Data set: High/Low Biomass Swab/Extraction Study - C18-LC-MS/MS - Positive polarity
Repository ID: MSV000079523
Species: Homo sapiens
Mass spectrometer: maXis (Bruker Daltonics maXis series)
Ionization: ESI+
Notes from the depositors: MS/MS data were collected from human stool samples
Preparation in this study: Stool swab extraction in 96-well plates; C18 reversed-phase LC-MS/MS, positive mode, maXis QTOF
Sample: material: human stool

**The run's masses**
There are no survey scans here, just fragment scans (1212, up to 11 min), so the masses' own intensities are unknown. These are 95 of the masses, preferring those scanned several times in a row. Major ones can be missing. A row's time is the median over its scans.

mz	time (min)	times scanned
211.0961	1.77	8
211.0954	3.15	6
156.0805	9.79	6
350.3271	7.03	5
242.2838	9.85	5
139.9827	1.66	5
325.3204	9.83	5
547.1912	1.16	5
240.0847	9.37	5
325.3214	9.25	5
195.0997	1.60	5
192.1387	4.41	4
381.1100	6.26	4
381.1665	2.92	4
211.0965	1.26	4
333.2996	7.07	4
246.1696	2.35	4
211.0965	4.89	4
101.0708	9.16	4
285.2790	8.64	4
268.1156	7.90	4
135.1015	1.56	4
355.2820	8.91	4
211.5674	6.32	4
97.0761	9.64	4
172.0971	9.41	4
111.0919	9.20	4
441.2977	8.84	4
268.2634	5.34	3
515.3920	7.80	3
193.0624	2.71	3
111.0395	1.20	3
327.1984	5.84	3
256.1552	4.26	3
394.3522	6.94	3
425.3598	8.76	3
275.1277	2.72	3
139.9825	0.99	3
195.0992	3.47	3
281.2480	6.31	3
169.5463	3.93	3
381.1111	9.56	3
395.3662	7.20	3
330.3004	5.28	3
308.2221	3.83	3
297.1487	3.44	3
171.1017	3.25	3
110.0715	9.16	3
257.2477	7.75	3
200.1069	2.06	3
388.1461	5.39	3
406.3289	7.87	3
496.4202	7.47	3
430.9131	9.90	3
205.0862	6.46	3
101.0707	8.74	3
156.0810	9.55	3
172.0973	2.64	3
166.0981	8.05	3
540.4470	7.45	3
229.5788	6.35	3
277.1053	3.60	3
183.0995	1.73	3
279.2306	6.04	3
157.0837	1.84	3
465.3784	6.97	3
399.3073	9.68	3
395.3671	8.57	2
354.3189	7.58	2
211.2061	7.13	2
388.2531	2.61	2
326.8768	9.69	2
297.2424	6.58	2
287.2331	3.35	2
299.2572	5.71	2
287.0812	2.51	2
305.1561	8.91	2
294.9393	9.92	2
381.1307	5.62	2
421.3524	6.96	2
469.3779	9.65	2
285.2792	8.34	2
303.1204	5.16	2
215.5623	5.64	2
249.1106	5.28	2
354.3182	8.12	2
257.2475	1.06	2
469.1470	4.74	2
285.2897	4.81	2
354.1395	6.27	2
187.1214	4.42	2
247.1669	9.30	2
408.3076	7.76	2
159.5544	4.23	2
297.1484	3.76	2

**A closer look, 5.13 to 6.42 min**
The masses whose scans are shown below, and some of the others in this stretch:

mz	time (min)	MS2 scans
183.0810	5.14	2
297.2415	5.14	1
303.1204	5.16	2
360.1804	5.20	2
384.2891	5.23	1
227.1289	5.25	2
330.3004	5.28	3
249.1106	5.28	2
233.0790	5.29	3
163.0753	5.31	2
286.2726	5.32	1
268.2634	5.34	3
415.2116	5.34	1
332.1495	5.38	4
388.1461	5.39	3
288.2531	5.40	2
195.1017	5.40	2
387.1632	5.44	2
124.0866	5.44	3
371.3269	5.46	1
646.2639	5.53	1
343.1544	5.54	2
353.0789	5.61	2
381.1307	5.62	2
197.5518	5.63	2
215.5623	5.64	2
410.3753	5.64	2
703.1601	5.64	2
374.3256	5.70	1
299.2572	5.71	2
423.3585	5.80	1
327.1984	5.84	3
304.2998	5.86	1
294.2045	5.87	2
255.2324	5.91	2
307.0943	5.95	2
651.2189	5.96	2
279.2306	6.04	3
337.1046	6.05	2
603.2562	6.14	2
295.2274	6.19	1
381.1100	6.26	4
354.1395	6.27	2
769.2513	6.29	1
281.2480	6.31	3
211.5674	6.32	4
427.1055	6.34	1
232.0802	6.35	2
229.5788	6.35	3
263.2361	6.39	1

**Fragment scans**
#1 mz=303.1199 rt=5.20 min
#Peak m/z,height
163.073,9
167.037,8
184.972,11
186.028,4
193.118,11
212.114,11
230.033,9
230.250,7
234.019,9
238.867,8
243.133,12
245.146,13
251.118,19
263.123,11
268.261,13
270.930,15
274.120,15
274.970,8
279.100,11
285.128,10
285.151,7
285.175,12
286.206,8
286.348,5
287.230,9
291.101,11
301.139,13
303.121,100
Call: Best ion formula, uncertain: C15H20NaO5+. Another ion of the same compound would help confirm this. Some main peaks are unassigned, so the spectrum may be mixed.

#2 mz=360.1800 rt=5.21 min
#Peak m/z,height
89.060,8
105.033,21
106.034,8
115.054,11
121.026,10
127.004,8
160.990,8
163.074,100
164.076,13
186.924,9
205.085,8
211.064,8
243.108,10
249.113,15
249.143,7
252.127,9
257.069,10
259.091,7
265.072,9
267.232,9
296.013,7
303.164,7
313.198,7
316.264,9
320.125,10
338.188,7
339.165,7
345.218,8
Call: Best ion formula, uncertain: C20H26NO5+. A better scan would help confirm this.
Peak formulas, by exact mass: m/z 249.113 C14H17O4+; m/z 205.085 C12H13O3+; m/z 163.074 C10H11O2+; m/z 127.004 C5H3O4+; m/z 115.054 C9H7+; m/z 105.033 C7H5O+

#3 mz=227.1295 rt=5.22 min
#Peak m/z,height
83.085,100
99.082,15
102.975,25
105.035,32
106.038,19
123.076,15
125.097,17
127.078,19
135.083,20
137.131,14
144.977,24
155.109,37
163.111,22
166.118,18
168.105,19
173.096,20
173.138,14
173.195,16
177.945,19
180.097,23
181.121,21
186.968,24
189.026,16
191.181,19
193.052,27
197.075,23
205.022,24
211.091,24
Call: Best ion formula, uncertain: C12H19O4+. A better scan would help confirm this. Some main peaks are unassigned, so the spectrum may be mixed.

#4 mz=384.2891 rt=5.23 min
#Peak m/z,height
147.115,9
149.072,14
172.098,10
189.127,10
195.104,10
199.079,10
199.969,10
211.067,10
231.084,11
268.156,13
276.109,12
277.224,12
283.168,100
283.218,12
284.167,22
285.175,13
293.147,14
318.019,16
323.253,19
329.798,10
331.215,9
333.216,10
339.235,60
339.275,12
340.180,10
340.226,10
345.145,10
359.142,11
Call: Best ion formula, uncertain: C25H38NO2+. A better scan would help confirm this.
Peak formulas, by exact mass: m/z 340.226 C22H30NO2+ (loss of C3H8); m/z 339.235 C23H31O2+ (loss of C2H7N); m/z 284.167 C18H22NO2+; m/z 283.168 C19H23O2+; m/z 189.127 C13H17O+

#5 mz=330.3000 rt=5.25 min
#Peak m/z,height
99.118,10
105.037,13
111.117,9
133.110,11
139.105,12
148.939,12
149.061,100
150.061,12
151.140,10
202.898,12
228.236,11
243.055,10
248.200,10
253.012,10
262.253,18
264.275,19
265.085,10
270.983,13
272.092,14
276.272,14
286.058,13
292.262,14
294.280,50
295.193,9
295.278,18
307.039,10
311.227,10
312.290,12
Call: Best ion formula, uncertain: C19H40NO3+.

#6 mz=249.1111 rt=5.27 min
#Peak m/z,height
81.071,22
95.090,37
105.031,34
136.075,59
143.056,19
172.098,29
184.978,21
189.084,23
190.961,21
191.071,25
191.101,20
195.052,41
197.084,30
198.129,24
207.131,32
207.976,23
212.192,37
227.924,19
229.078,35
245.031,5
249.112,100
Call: Best ion formula, uncertain: C12H18NaO4+. A better scan would help confirm this. Some main peaks are unassigned, so the spectrum may be mixed.

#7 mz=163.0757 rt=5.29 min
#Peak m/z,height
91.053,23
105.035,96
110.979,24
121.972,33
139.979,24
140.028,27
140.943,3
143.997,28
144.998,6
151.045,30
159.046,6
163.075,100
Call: C10H11O2+; most likely C10H10O2 as [M+H]+. No structure assigned.

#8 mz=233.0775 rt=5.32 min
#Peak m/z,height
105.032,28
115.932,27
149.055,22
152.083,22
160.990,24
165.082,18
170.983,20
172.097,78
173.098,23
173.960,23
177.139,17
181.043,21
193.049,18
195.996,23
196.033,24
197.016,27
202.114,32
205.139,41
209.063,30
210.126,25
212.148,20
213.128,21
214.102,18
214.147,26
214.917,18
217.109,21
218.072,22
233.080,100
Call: Best ion formula, uncertain: C11H14NaO4+. Another ion of the same compound would help confirm this. Some main peaks are unassigned, so the spectrum may be mixed.

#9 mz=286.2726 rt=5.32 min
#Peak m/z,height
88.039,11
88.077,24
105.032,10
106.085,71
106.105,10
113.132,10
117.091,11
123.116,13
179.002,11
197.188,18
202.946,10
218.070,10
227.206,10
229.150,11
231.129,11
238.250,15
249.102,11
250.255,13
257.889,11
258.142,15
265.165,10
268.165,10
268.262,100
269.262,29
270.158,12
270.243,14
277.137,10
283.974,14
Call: The ion is C17H36NO2+. A better scan would help confirm this.
Peak formulas, by exact mass: m/z 270.243 C16H32NO2+ (loss of CH4); m/z 268.262 C17H34NO+ (loss of H2O); m/z 250.255 C17H32N+ (loss of 2 H2O); m/z 123.116 C9H15+; m/z 117.091 C6H13O2+; m/z 113.132 C8H17+; m/z 106.085 C4H12NO2+; m/z 88.077 C4H10NO+; m/z 88.039 C3H6NO2+

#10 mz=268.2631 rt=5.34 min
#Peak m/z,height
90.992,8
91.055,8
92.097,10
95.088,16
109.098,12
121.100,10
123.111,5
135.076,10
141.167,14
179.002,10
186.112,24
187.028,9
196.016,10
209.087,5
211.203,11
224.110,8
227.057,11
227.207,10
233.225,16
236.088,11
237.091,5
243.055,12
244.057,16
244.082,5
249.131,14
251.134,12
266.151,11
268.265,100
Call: Best ion formula, uncertain: C17H34NO+. A better scan would help confirm this. Some main peaks are unassigned, so the spectrum may be mixed.

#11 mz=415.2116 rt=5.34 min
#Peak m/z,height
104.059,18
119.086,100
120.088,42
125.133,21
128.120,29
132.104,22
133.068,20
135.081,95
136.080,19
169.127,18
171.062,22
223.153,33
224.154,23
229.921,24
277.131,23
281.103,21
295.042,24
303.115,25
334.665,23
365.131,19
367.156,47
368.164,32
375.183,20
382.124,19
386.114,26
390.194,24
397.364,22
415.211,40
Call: [M+H]+ of C24H30O6; a weak lead is Dimethyldibenzylidene sorbitol, Cc1ccc(C2OC3COC(c4ccc(C)c(C)c4)OC3C(C(O)CO)O2)cc1C or something close to it. Some main peaks are unassigned, so the spectrum may be mixed.

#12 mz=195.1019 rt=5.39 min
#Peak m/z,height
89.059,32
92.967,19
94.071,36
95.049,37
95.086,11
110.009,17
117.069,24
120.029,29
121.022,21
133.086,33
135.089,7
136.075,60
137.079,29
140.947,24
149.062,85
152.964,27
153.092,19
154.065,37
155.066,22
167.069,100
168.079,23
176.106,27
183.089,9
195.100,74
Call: Best ion formula, uncertain: C11H15O3+.

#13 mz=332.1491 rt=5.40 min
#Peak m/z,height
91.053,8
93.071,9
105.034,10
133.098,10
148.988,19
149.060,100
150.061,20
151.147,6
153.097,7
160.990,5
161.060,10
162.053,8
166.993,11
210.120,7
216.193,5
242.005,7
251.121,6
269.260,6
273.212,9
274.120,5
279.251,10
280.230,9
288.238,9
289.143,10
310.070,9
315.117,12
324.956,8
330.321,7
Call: Best ion formula, uncertain: C18H22NO5+.
Peak formulas, by exact mass: m/z 289.143 C17H21O4+ (loss of HNCO); m/z 161.060 C10H9O2+; m/z 149.060 C9H9O2+; m/z 105.034 C7H5O+; m/z 93.071 C7H9+

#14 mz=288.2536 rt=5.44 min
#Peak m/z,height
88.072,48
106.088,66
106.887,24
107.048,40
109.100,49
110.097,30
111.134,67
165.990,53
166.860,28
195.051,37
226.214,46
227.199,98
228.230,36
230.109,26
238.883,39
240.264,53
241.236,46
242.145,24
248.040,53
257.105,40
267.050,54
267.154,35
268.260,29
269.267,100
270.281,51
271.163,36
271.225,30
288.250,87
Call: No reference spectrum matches. Formula: undetermined. Neutral losses: C2H4O2 to 228.230. By mass alone: 106.088 C4H12NO2+.

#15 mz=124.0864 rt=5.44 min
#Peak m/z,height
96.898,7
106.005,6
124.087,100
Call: The ion is C6H10N3+. A better scan would help confirm this.

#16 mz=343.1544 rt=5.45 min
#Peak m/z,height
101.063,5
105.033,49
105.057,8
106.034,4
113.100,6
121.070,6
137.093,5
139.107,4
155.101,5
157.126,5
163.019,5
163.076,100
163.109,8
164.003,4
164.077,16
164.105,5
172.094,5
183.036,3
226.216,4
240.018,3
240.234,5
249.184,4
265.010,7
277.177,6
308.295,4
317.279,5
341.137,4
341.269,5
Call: [M+H]+ of C20H22O5; a weak lead is Di(propylene glycol) dibenzoate, CC(COCC(C)OC(=O)c1ccccc1)OC(=O)c1ccccc1 or something close to it. A better scan would help confirm this.
Peak formulas, by exact mass: m/z 163.076 C10H11O2+; m/z 105.033 C7H5O+
Ranked candidates for C20H22O5 [M+H]+: Di(propylene glycol) dibenzoate, CC(COCC(C)OC(=O)c1ccccc1)OC(=O)c1ccccc1: 0.35; 2-(2-benzoyloxypropoxy)propyl benzoate, CC(COC(=O)c1ccccc1)OCC(C)OC(=O)c1ccccc1: 0.05; 3-(3-benzoyloxypropoxy)propyl benzoate, O=C(OCCCOCCCOC(=O)c1ccccc1)c1ccccc1: 0.05; none of these: 0.55

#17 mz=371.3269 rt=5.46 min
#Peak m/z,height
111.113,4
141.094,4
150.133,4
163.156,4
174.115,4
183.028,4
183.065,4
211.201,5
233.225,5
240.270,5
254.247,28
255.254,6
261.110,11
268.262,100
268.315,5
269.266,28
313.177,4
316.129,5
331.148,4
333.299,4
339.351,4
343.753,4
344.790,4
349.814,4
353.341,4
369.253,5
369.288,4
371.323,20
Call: Best ion formula, uncertain: C21H43N2O3+.
Peak formulas, by exact mass: m/z 371.323 precursor; m/z 268.262 C17H34NO+; m/z 254.247 C16H32NO+; m/z 240.270 C16H34N+

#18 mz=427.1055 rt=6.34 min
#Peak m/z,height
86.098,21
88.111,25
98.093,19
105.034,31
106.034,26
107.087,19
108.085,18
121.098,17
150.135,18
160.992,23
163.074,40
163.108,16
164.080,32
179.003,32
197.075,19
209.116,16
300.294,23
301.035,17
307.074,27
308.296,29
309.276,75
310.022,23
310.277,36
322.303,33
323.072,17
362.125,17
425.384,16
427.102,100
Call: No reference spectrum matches. Formula: undetermined. By mass alone: 107.087 C8H11+, 88.111 C5H14N+.

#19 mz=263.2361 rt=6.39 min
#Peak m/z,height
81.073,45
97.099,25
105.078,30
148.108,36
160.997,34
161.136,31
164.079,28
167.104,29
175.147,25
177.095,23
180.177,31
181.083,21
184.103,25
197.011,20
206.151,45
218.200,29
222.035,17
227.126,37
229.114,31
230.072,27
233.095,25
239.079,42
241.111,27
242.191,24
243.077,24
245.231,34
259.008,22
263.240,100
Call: The ion is C18H31O+. A better scan would help confirm this. Some main peaks are unassigned, so the spectrum may be mixed.

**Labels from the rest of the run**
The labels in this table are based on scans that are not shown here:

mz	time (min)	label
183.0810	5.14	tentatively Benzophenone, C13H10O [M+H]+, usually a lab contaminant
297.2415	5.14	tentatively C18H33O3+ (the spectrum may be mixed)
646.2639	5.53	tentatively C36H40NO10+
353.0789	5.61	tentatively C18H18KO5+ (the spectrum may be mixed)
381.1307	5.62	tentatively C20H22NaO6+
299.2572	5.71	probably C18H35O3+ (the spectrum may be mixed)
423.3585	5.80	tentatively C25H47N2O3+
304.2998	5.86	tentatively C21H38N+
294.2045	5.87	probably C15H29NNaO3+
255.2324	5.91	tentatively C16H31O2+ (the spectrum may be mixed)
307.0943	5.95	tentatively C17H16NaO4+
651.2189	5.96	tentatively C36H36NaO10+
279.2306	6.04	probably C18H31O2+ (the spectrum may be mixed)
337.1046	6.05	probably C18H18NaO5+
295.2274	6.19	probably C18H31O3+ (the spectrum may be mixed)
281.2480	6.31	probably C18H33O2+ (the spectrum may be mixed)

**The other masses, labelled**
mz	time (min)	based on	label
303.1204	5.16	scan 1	tentatively C15H20NaO5+ (the spectrum may be mixed)
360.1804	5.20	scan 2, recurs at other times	tentatively C20H26NO5+ (perhaps background, or a peak's tail)
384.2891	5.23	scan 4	tentatively C25H38NO2+
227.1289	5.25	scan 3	tentatively C12H19O4+ (the spectrum may be mixed)
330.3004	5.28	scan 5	tentatively C19H40NO3+
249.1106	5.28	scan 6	tentatively C12H18NaO4+ (the spectrum may be mixed)
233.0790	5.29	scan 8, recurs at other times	tentatively C11H14NaO4+ (the spectrum may be mixed) (perhaps background, or a peak's tail)
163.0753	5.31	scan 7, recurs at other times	probably C10H10O2 [M+H]+ (perhaps background, or a peak's tail)
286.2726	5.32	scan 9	probably C17H36NO2+
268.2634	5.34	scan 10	tentatively C17H34NO+ (the spectrum may be mixed)
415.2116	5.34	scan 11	tentatively Dimethyldibenzylidene sorbitol or an isomer, C24H30O6 [M+H]+ (the spectrum may be mixed)
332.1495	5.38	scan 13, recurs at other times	tentatively C18H22NO5+ (perhaps background, or a peak's tail)
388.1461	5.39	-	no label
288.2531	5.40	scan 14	no label
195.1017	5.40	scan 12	tentatively C11H15O3+
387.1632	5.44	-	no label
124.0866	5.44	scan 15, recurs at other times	probably C6H10N3+ (perhaps background, or a peak's tail)
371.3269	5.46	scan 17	tentatively C21H43N2O3+
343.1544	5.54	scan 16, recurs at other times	tentatively Di(propylene glycol) dibenzoate or an isomer, C20H22O5 [M+H]+, usually a lab contaminant (perhaps background, or a peak's tail)
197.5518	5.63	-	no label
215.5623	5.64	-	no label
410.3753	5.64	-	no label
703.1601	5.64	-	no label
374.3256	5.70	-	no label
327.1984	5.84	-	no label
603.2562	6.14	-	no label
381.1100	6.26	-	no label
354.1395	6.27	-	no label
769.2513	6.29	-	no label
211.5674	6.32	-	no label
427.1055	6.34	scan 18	no label
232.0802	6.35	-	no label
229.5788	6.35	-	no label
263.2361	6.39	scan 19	probably C18H31O+ (the spectrum may be mixed)